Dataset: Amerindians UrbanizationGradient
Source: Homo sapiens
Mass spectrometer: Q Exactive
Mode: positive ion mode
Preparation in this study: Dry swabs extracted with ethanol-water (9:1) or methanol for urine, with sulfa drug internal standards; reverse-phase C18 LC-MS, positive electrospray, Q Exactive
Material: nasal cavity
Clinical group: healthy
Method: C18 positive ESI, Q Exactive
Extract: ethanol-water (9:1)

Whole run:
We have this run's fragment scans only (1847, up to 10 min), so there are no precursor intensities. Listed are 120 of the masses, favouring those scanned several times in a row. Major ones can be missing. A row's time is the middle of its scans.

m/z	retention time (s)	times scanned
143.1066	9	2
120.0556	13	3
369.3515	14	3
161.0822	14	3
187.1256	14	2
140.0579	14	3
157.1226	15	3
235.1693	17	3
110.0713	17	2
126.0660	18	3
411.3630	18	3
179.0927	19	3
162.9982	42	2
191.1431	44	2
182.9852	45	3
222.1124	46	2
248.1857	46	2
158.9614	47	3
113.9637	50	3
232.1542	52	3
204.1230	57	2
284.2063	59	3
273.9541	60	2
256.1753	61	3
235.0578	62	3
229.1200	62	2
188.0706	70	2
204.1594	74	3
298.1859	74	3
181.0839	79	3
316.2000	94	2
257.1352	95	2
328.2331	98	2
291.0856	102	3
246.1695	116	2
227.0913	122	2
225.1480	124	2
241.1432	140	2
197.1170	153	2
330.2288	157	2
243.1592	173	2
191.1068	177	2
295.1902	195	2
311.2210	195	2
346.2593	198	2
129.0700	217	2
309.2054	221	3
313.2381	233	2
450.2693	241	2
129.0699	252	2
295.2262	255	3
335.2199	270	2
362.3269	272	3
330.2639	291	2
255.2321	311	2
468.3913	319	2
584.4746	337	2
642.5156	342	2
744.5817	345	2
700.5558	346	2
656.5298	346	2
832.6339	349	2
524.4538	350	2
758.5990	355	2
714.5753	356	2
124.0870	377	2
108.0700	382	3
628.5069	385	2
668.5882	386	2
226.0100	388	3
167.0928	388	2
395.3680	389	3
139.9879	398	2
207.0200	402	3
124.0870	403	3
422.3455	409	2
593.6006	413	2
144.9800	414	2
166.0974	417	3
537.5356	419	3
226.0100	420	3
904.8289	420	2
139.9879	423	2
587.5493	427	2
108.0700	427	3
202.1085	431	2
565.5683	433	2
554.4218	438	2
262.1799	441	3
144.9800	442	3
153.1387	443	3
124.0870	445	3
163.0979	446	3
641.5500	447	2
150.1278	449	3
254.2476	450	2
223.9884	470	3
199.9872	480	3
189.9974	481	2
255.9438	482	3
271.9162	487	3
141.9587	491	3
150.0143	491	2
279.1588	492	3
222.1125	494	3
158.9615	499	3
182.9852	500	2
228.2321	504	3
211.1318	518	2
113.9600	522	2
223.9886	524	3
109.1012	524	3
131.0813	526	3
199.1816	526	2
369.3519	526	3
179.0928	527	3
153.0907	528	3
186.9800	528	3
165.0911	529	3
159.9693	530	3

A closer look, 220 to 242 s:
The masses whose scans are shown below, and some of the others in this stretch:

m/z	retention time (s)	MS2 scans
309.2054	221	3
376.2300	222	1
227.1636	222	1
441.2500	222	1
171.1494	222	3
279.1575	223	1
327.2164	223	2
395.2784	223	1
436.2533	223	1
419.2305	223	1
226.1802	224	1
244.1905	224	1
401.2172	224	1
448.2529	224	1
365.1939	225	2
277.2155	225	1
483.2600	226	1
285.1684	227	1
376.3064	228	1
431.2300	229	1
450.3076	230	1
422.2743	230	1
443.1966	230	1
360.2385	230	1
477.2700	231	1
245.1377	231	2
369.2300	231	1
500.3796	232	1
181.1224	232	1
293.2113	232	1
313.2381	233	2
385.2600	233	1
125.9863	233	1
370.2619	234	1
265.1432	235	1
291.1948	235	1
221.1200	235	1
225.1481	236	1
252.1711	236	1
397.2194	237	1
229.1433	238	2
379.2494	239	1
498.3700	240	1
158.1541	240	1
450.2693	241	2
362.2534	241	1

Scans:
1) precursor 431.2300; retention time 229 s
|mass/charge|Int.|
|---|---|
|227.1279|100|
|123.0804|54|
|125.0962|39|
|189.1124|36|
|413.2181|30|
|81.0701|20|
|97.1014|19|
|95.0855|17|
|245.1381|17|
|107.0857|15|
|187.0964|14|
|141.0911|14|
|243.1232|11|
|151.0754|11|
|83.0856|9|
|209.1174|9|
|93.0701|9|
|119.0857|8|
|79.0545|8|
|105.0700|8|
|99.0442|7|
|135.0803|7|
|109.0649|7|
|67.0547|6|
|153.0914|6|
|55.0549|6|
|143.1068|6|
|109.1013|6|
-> Tentative composition C21H35O9+.
Annotated peaks:
  55.0549 C4H7+
  67.0547 C5H7+
  79.0545 C6H7+
  81.0701 C6H9+
  83.0856 C6H11+
  93.0701 C7H9+
  95.0855 C7H11+
  97.1014 C7H13+
  99.0442 C5H7O2+
  105.0700 C8H9+
  107.0857 C8H11+
  109.0649 C7H9O+
  109.1013 C8H13+
  119.0857 C9H11+
  123.0804 C8H11O+
  125.0962 C8H13O+
  135.0803 C9H11O+
  141.0911 C8H13O2+
  143.1068 C8H15O2+
  151.0754 C9H11O2+
  153.0914 C9H13O2+
  187.0964 C9H15O4+
  189.1124 C9H17O4+
  209.1174 C12H17O3+
  227.1279 C12H19O4+
  243.1232 C12H19O5+
  245.1381 C12H21O5+
  413.2181 C21H33O8+ (loss of H2O)

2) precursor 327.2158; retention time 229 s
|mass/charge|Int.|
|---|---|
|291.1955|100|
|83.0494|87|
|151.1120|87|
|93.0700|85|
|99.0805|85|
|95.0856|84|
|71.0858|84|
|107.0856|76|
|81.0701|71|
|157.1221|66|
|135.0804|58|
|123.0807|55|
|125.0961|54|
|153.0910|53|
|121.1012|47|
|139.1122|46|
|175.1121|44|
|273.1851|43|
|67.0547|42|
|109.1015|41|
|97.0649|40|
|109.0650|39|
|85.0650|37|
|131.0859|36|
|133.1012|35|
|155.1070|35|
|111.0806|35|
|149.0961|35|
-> Ion formula C18H31O5+; adduct and structure open. Confidence 0.99.
Annotated peaks:
  67.0547 C5H7+
  71.0858 C5H11+
  81.0701 C6H9+
  83.0494 C5H7O+
  85.0650 C5H9O+
  93.0700 C7H9+
  95.0856 C7H11+
  97.0649 C6H9O+
  99.0805 C6H11O+
  107.0856 C8H11+
  109.0650 C7H9O+
  109.1015 C8H13+
  111.0806 C7H11O+
  121.1012 C9H13+
  123.0807 C8H11O+
  125.0961 C8H13O+
  131.0859 C10H11+
  133.1012 C10H13+
  135.0804 C9H11O+
  139.1122 C9H15O+
  149.0961 C10H13O+
  151.1120 C10H15O+
  153.0910 C9H13O2+
  155.1070 C9H15O2+
  157.1221 C9H17O2+
  175.1121 C12H15O+
  273.1851 C18H25O2+ (loss of 3 H2O)
  291.1955 C18H27O3+ (loss of 2 H2O)

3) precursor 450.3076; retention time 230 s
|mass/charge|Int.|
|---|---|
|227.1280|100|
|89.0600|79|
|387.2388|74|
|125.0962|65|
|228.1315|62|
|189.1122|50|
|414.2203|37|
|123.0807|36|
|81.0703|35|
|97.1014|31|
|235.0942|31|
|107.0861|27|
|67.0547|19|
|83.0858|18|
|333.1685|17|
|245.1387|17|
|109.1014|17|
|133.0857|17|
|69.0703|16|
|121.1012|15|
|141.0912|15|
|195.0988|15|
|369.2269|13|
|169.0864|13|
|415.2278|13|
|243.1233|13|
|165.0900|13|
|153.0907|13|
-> Ranked ion formulas (unconfirmed): C22H44NO8+, score 0.14. Low-mass fragments fit 121.1012 C9H13+, 109.1014 C8H13+, 107.0861 C8H11+, 97.1014 C7H13+, 89.0600 C4H9O2+, 83.0858 C6H11+, 81.0703 C6H9+, 69.0703 C5H9+, 67.0547 C5H7+. Possible markers: 89.0600 (polyethylene glycol unit).

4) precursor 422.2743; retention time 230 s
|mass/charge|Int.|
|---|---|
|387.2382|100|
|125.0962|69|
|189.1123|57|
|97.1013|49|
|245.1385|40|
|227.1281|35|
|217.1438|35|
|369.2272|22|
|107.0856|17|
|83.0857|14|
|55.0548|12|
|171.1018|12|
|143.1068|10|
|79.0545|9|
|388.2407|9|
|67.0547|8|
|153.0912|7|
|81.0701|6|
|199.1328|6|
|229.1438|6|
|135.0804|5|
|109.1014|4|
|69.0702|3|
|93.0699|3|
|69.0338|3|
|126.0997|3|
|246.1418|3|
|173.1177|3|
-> Tentative composition C20H40NO8+.
Annotated peaks:
  55.0548 C4H7+
  67.0547 C5H7+
  79.0545 C6H7+
  81.0701 C6H9+
  83.0857 C6H11+
  97.1013 C7H13+
  107.0856 C8H11+
  125.0962 C8H13O+
  135.0804 C9H11O+
  143.1068 C8H15O2+
  153.0912 C9H13O2+
  171.1018 C9H15O3+
  189.1123 C9H17O4+
  199.1328 C11H19O3+
  217.1438 C11H21O4+
  227.1281 C12H19O4+
  229.1438 C12H21O4+
  245.1385 C12H21O5+
  369.2272 C20H33O6+ (loss of 2 H2O + NH3)
  387.2382 C20H35O7+ (loss of H2O + NH3)

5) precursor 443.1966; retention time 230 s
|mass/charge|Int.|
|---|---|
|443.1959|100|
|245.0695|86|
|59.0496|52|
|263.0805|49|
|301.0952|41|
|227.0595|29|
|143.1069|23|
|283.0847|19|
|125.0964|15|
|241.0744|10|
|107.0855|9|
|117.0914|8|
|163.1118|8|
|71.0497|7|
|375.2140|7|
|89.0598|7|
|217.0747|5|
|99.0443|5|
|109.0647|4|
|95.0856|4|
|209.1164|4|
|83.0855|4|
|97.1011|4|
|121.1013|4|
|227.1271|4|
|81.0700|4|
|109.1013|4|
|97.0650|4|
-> Low-mass fragments fit 117.0914 C6H13O2+, 107.0855 C8H11+, 95.0856 C7H11+, 89.0598 C4H9O2+, 71.0497 C4H7O+, 59.0496 C3H7O+.

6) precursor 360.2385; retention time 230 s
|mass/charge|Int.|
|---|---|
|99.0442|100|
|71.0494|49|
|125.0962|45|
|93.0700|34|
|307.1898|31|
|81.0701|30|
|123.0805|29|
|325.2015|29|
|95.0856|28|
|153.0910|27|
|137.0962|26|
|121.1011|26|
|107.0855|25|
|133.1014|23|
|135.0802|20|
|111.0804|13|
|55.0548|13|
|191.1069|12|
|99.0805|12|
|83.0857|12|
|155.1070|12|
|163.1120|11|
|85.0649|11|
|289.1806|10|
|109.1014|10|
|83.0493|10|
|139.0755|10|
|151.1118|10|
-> C18H34NO6+; most likely C18H30O6 as [M+NH4]+. No structure assigned. Confidence 0.98.
Annotated peaks:
  55.0548 C4H7+
  71.0494 C4H7O+
  81.0701 C6H9+
  83.0493 C5H7O+
  83.0857 C6H11+
  85.0649 C5H9O+
  93.0700 C7H9+
  95.0856 C7H11+
  99.0442 C5H7O2+
  99.0805 C6H11O+
  107.0855 C8H11+
  109.1014 C8H13+
  111.0804 C7H11O+
  121.1011 C9H13+
  123.0805 C8H11O+
  125.0962 C8H13O+
  133.1014 C10H13+
  135.0802 C9H11O+
  137.0962 C9H13O+
  139.0755 C8H11O2+
  151.1118 C10H15O+
  153.0910 C9H13O2+
  155.1070 C9H15O2+
  163.1120 C11H15O+
  191.1069 C12H15O2+
  289.1806 C18H25O3+
  307.1898 C18H27O4+ (loss of 2 H2O + NH3)
  325.2015 C18H29O5+ (loss of H2O + NH3)

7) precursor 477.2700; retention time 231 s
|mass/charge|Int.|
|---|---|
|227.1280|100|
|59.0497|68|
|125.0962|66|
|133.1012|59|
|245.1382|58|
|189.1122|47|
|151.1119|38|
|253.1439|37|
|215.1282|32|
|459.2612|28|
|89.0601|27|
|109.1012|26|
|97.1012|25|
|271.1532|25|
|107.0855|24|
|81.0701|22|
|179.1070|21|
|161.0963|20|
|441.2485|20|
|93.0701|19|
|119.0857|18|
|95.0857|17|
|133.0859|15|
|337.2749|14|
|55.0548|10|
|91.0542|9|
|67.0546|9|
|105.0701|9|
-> Tentative composition C23H41O10+. This ion alone may not settle the call. Confidence 0.68.
Annotated peaks:
  55.0548 C4H7+
  59.0497 C3H7O+
  67.0546 C5H7+
  81.0701 C6H9+
  89.0601 C4H9O2+
  91.0542 C7H7+
  93.0701 C7H9+
  95.0857 C7H11+
  97.1012 C7H13+
  105.0701 C8H9+
  107.0855 C8H11+
  109.1012 C8H13+
  119.0857 C9H11+
  125.0962 C8H13O+
  133.0859 C6H13O3+
  133.1012 C10H13+
  151.1119 C10H15O+
  161.0963 C11H13O+
  179.1070 C11H15O2+
  189.1122 C9H17O4+
  215.1282 C11H19O4+
  227.1280 C12H19O4+
  245.1382 C12H21O5+
  253.1439 C14H21O4+
  271.1532 C14H23O5+
  337.2749 C21H37O3+
  441.2485 C23H37O8+ (loss of 2 H2O)
  459.2612 C23H39O9+ (loss of H2O)

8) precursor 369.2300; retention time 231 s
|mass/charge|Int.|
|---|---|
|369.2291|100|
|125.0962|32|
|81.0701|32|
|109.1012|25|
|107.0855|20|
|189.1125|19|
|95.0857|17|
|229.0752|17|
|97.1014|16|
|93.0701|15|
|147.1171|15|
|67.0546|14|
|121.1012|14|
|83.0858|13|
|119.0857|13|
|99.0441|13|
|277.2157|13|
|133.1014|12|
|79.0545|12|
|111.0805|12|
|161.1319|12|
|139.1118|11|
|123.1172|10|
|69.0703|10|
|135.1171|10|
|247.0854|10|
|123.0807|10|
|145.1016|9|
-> Tentative composition C20H33O6+. Confidence 0.64.
Annotated peaks:
  67.0546 C5H7+
  69.0703 C5H9+
  79.0545 C6H7+
  81.0701 C6H9+
  83.0858 C6H11+
  93.0701 C7H9+
  95.0857 C7H11+
  97.1014 C7H13+
  99.0441 C5H7O2+
  107.0855 C8H11+
  109.1012 C8H13+
  111.0805 C7H11O+
  119.0857 C9H11+
  121.1012 C9H13+
  123.0807 C8H11O+
  123.1172 C9H15+
  125.0962 C8H13O+
  133.1014 C10H13+
  135.1171 C10H15+
  139.1118 C9H15O+
  145.1016 C11H13+
  147.1171 C11H15+
  161.1319 C12H17+
  189.1125 C9H17O4+
  277.2157 C18H29O2+ (loss of C2H4O4)
  369.2291 C20H33O6+ precursor

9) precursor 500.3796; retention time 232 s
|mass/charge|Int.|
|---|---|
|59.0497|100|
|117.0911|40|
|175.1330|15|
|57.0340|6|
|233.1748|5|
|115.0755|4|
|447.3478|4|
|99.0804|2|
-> [M+NH4]+ of C24H50O9, probably PPG (8), CC(O)COC(C)COC(C)COC(C)COC(C)COC(C)COC(C)COC(C)CO. Confidence 0.72.
Possible structures for C24H50O9 [M+NH4]+ (probability):
  PPG (8), CC(O)COC(C)COC(C)COC(C)COC(C)COC(C)COC(C)COC(C)CO, p=0.72
  CC(O)COC(C)COC(C)COC(C)COCC(C)OCC(C)OCC(C)OCC(C)O, p=0.06
  none of these, p=0.22
Annotated peaks:
  57.0340 C3H5O+
  59.0497 C3H7O+
  117.0911 C6H13O2+
  175.1330 C9H19O3+
  233.1748 C12H25O4+

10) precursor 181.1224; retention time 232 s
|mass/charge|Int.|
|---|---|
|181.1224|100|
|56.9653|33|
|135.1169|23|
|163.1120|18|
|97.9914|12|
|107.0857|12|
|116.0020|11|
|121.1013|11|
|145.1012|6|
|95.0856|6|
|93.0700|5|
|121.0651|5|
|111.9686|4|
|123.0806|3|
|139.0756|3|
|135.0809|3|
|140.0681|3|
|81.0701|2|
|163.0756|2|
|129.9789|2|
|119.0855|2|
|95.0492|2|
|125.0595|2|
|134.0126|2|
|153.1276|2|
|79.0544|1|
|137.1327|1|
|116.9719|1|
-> Ion formula C11H17O2+; adduct and structure open. Confidence 1.00.
Annotated peaks:
  79.0544 C6H7+
  81.0701 C6H9+
  93.0700 C7H9+ (loss of C4H8O2)
  95.0492 C6H7O+ (loss of C5H10O)
  95.0856 C7H11+ (loss of C4H6O2)
  107.0857 C8H11+ (loss of C3H6O2)
  119.0855 C9H11+ (loss of C2H6O2)
  121.0651 C8H9O+ (loss of C3H8O)
  121.1013 C9H13+ (loss of C2H4O2)
  123.0806 C8H11O+ (loss of C3H6O)
  125.0595 C7H9O2+ (loss of C4H8)
  135.0809 C9H11O+ (loss of C2H6O)
  135.1169 C10H15+ (loss of CH2O2)
  137.1327 C10H17+ (loss of CO2)
  139.0756 C8H11O2+ (loss of C3H6)
  145.1012 C11H13+ (loss of 2 H2O)
  153.1276 C10H17O+ (loss of CO)
  163.1120 C11H15O+ (loss of H2O)
  181.1224 C11H17O2+ precursor

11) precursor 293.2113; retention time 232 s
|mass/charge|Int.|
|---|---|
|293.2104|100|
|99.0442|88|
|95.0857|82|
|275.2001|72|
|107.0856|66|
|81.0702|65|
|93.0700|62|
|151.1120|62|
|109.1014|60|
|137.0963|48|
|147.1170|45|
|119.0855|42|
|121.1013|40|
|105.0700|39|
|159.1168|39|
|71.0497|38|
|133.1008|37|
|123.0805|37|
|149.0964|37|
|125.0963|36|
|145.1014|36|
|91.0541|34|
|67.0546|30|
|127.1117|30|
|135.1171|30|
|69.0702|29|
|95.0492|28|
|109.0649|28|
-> Ion formula C18H29O3+; adduct and structure open. Confidence 1.00. Class: Fatty Acyls.
Annotated peaks:
  67.0546 C5H7+
  69.0702 C5H9+
  71.0497 C4H7O+
  81.0702 C6H9+
  91.0541 C7H7+
  93.0700 C7H9+
  95.0492 C6H7O+
  95.0857 C7H11+
  99.0442 C5H7O2+
  105.0700 C8H9+
  107.0856 C8H11+
  109.0649 C7H9O+
  109.1014 C8H13+
  119.0855 C9H11+
  121.1013 C9H13+
  123.0805 C8H11O+
  125.0963 C8H13O+
  127.1117 C8H15O+
  133.1008 C10H13+
  135.1171 C10H15+
  137.0963 C9H13O+
  145.1014 C11H13+
  147.1170 C11H15+
  149.0964 C10H13O+
  151.1120 C10H15O+
  159.1168 C12H15+
  275.2001 C18H27O2+ (loss of H2O)
  293.2104 C18H29O3+ precursor

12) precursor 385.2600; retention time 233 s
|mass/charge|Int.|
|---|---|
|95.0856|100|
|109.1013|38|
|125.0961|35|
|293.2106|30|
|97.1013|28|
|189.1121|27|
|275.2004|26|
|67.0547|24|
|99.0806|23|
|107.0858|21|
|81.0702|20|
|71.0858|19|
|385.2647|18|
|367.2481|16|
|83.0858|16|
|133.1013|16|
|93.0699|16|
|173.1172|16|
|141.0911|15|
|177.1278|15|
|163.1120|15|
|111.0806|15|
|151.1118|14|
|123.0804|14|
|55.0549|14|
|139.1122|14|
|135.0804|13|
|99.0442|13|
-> Tentative composition C21H37O6+. Confidence 0.56.
Annotated peaks:
  55.0549 C4H7+
  67.0547 C5H7+
  71.0858 C5H11+
  81.0702 C6H9+
  83.0858 C6H11+
  93.0699 C7H9+
  95.0856 C7H11+
  97.1013 C7H13+
  99.0442 C5H7O2+
  99.0806 C6H11O+
  107.0858 C8H11+
  109.1013 C8H13+
  111.0806 C7H11O+
  123.0804 C8H11O+
  125.0961 C8H13O+
  133.1013 C10H13+
  135.0804 C9H11O+
  139.1122 C9H15O+
  141.0911 C8H13O2+
  151.1118 C10H15O+
  163.1120 C11H15O+
  173.1172 C9H17O3+
  177.1278 C12H17O+
  189.1121 C9H17O4+
  275.2004 C18H27O2+
  293.2106 C18H29O3+ (loss of C3H8O3)
  367.2481 C21H35O5+ (loss of H2O)

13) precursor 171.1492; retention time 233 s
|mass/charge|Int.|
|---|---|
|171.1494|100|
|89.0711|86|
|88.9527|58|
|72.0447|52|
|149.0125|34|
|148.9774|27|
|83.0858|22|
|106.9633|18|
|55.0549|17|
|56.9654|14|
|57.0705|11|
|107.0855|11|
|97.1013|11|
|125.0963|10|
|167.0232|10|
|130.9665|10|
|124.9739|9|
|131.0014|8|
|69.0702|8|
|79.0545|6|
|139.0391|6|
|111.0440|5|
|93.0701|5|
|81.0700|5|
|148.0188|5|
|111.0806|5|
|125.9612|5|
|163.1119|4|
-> Ion formula C9H19N2O+; adduct and structure open. Confidence 0.96.
Possible structures for C9H18N2O [M+H]+ (probability):
  3-Cyclohexyl-1,1-dimethylurea, CN(C)C(=O)NC1CCCCC1, p=0.36
  none of these, p=0.64
Annotated peaks:
  55.0549 C4H7+
  57.0705 C4H9+
  69.0702 C5H9+
  72.0447 C3H6NO+ (loss of C6H13N)
  79.0545 C6H7+
  81.0700 C6H9+ (loss of C3H10N2O)
  83.0858 C6H11+ (loss of C3H8N2O)
  89.0711 C3H9N2O+ (loss of C6H10)
  93.0701 C7H9+
  97.1013 C7H13+ (loss of C2H6N2O)
  107.0855 C8H11+
  111.0806 C7H11O+ (loss of C2H8N2)
  125.0963 C8H13O+ (loss of CH6N2)
  171.1494 C9H19N2O+ precursor

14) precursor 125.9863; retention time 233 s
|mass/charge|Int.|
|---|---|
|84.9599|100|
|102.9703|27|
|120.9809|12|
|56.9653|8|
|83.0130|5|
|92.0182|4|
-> Likely calcium adduct ion: CaC3H4NO2+. Confidence 0.65.

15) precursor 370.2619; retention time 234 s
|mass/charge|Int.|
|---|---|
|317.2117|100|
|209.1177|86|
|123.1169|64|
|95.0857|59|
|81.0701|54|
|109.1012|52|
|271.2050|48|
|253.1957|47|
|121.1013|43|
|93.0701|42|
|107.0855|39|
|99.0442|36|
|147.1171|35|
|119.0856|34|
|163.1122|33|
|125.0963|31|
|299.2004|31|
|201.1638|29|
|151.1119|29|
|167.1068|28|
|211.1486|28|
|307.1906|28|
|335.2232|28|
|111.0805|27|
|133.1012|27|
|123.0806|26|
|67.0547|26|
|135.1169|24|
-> Tentative composition C20H36NO5+. Confidence 0.59.
Annotated peaks:
  67.0547 C5H7+
  81.0701 C6H9+
  93.0701 C7H9+
  95.0857 C7H11+
  99.0442 C5H7O2+
  107.0855 C8H11+
  109.1012 C8H13+
  111.0805 C7H11O+
  119.0856 C9H11+
  121.1013 C9H13+
  123.0806 C8H11O+
  123.1169 C9H15+
  125.0963 C8H13O+
  133.1012 C10H13+
  135.1169 C10H15+
  147.1171 C11H15+
  151.1119 C10H15O+
  163.1122 C11H15O+
  167.1068 C10H15O2+
  201.1638 C15H21+
  209.1177 C12H17O3+
  253.1957 C19H25+
  271.2050 C19H27O+
  299.2004 C20H27O2+
  307.1906 C18H27O4+
  317.2117 C20H29O3+ (loss of 2 H2O + NH3)
  335.2232 C20H31O4+ (loss of H2O + NH3)

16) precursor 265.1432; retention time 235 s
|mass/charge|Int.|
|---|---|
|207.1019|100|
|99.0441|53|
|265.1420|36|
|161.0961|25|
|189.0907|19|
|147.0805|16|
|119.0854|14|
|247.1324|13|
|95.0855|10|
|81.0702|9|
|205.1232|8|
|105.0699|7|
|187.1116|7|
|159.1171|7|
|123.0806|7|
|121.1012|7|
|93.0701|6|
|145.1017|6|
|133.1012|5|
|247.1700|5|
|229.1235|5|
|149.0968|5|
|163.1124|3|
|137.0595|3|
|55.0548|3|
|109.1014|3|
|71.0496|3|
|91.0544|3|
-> Ion formula C15H21O4+; adduct and structure open. Confidence 1.00.
Possible structures (probability):
  CC(=O)CCC1=C(C)CC2OC(=O)C(C)C2CC1=O as [M+H]+, p=0.06
  4,4-bis(2-oxopropyl)nonane-2,5,8-trione, CC(=O)CCC(=O)C(CC(C)=O)(CC(C)=O)CC(C)=O as [M+H-H2O]+, p=0.06
  none of these, p=0.88
Annotated peaks:
  81.0702 C6H9+
  93.0701 C7H9+
  95.0855 C7H11+
  99.0441 C5H7O2+
  105.0699 C8H9+
  119.0854 C9H11+
  121.1012 C9H13+
  123.0806 C8H11O+
  133.1012 C10H13+
  145.1017 C11H13+
  147.0805 C10H11O+
  149.0968 C10H13O+
  159.1171 C12H15+
  161.0961 C11H13O+
  187.1116 C13H15O+ (loss of C2H6O3)
  189.0907 C12H13O2+ (loss of C3H8O2)
  205.1232 C13H17O2+ (loss of C2H4O2)
  207.1019 C12H15O3+ (loss of C3H6O)
  229.1235 C15H17O2+ (loss of 2 H2O)
  247.1324 C15H19O3+ (loss of H2O)
  265.1420 C15H21O4+ precursor

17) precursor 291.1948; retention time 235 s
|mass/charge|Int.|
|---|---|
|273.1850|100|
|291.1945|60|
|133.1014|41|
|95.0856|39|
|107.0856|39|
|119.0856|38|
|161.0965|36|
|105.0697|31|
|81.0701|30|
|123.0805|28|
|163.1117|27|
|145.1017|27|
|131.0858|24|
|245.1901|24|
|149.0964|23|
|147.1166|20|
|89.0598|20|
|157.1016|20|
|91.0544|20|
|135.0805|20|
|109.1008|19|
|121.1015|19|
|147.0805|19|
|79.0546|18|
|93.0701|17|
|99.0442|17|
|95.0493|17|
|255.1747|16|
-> Ion formula C18H27O3+; adduct and structure open. Confidence 1.00.
Annotated peaks:
  79.0546 C6H7+
  81.0701 C6H9+
  91.0544 C7H7+
  93.0701 C7H9+
  95.0493 C6H7O+
  95.0856 C7H11+
  99.0442 C5H7O2+
  105.0697 C8H9+
  107.0856 C8H11+
  109.1008 C8H13+
  119.0856 C9H11+
  121.1015 C9H13+
  123.0805 C8H11O+
  131.0858 C10H11+
  133.1014 C10H13+
  135.0805 C9H11O+
  145.1017 C11H13+
  147.0805 C10H11O+
  147.1166 C11H15+
  149.0964 C10H13O+
  157.1016 C12H13+
  161.0965 C11H13O+
  163.1117 C11H15O+
  245.1901 C17H25O+ (loss of CH2O2)
  255.1747 C18H23O+ (loss of 2 H2O)
  273.1850 C18H25O2+ (loss of H2O)
  291.1945 C18H27O3+ precursor

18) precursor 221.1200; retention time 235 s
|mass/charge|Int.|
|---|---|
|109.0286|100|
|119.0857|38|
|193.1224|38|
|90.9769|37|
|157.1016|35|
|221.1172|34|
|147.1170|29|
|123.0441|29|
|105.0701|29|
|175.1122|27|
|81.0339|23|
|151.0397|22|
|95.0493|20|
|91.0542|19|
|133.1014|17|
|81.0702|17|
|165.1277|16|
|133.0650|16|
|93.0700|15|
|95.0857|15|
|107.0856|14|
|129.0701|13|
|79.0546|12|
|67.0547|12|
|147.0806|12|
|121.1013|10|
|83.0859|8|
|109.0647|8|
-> Ion formula C13H17O3+; adduct and structure open. Confidence 0.92.
Annotated peaks:
  67.0547 C5H7+
  79.0546 C6H7+
  81.0339 C5H5O+
  81.0702 C6H9+
  83.0859 C6H11+
  91.0542 C7H7+
  93.0700 C7H9+
  95.0493 C6H7O+
  95.0857 C7H11+
  105.0701 C8H9+
  107.0856 C8H11+
  109.0286 C6H5O2+
  109.0647 C7H9O+
  119.0857 C9H11+
  121.1013 C9H13+
  123.0441 C7H7O2+ (loss of C6H10O)
  129.0701 C10H9+ (loss of C3H8O3)
  133.0650 C9H9O+ (loss of C4H8O2)
  133.1014 C10H13+ (loss of C3H4O3)
  147.0806 C10H11O+ (loss of C3H6O2)
  147.1170 C11H15+ (loss of C2H2O3)
  151.0397 C8H7O3+ (loss of C5H10)
  157.1016 C12H13+ (loss of CH2O2 + H2O)
  165.1277 C11H17O+ (loss of C2O2)
  175.1122 C12H15O+ (loss of CH2O2)
  193.1224 C12H17O2+ (loss of CO)
  221.1172 C13H17O3+ precursor

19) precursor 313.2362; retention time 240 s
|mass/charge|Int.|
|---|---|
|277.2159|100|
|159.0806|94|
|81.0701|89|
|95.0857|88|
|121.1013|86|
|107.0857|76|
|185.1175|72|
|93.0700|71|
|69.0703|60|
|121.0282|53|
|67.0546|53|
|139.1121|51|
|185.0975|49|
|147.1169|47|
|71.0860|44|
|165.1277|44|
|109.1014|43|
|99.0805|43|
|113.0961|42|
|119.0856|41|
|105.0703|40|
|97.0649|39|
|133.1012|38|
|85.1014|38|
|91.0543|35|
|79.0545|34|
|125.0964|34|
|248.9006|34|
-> Ion formula C18H33O4+; adduct and structure open. Confidence 1.00.
Annotated peaks:
  67.0546 C5H7+
  69.0703 C5H9+
  71.0860 C5H11+
  79.0545 C6H7+
  81.0701 C6H9+
  85.1014 C6H13+
  91.0543 C7H7+
  93.0700 C7H9+
  95.0857 C7H11+
  97.0649 C6H9O+
  99.0805 C6H11O+
  105.0703 C8H9+
  107.0857 C8H11+
  109.1014 C8H13+
  113.0961 C7H13O+
  119.0856 C9H11+
  121.0282 C7H5O2+
  121.1013 C9H13+
  125.0964 C8H13O+
  133.1012 C10H13+
  139.1121 C9H15O+
  147.1169 C11H15+
  159.0806 C11H11O+
  165.1277 C11H17O+
  185.1175 C10H17O3+
  277.2159 C18H29O2+ (loss of 2 H2O)

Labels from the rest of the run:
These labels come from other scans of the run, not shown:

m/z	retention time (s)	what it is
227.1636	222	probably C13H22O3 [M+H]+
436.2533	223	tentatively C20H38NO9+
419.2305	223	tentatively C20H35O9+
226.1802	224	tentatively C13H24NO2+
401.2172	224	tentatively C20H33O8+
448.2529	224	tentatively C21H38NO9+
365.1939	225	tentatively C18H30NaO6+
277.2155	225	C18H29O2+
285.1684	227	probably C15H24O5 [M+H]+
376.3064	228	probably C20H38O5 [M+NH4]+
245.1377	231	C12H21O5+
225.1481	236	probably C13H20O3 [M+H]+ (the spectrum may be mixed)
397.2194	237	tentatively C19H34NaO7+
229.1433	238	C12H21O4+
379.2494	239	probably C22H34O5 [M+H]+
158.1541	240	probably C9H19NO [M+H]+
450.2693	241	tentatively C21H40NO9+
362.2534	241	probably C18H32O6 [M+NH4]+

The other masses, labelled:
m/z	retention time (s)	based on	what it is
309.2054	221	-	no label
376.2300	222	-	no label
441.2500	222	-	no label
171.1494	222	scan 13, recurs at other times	C9H19N2O+ (perhaps background, or a peak's tail)
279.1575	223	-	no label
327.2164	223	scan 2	C18H31O5+
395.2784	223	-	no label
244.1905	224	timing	probably [M+NH4]+ of the molecule that gives 227.1636 (C13H22O3)
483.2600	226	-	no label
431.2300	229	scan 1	tentatively C21H35O9+
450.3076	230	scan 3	no label
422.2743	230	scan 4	tentatively C20H40NO8+
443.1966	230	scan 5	no label
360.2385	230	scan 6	probably C18H30O6 [M+NH4]+
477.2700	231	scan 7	tentatively C23H41O10+
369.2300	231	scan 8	tentatively C20H33O6+
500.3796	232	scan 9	likely PPG (8), C24H50O9 [M+NH4]+, usually a lab contaminant
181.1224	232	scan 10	C11H17O2+
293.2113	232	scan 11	C18H29O3+
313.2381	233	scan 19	C18H33O4+
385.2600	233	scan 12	tentatively C21H37O6+
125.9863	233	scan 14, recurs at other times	probably a calcium adduct ion (perhaps background, or a peak's tail)
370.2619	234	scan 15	tentatively C20H36NO5+
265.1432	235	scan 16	C15H21O4+
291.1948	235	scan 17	C18H27O3+
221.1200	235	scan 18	C13H17O3+
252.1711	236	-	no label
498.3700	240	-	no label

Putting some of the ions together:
- At 222 s, 2 masses probably come from one molecule, C13H22O3: 227.1636 [M+H]+ and 244.1905 [M+NH4]+.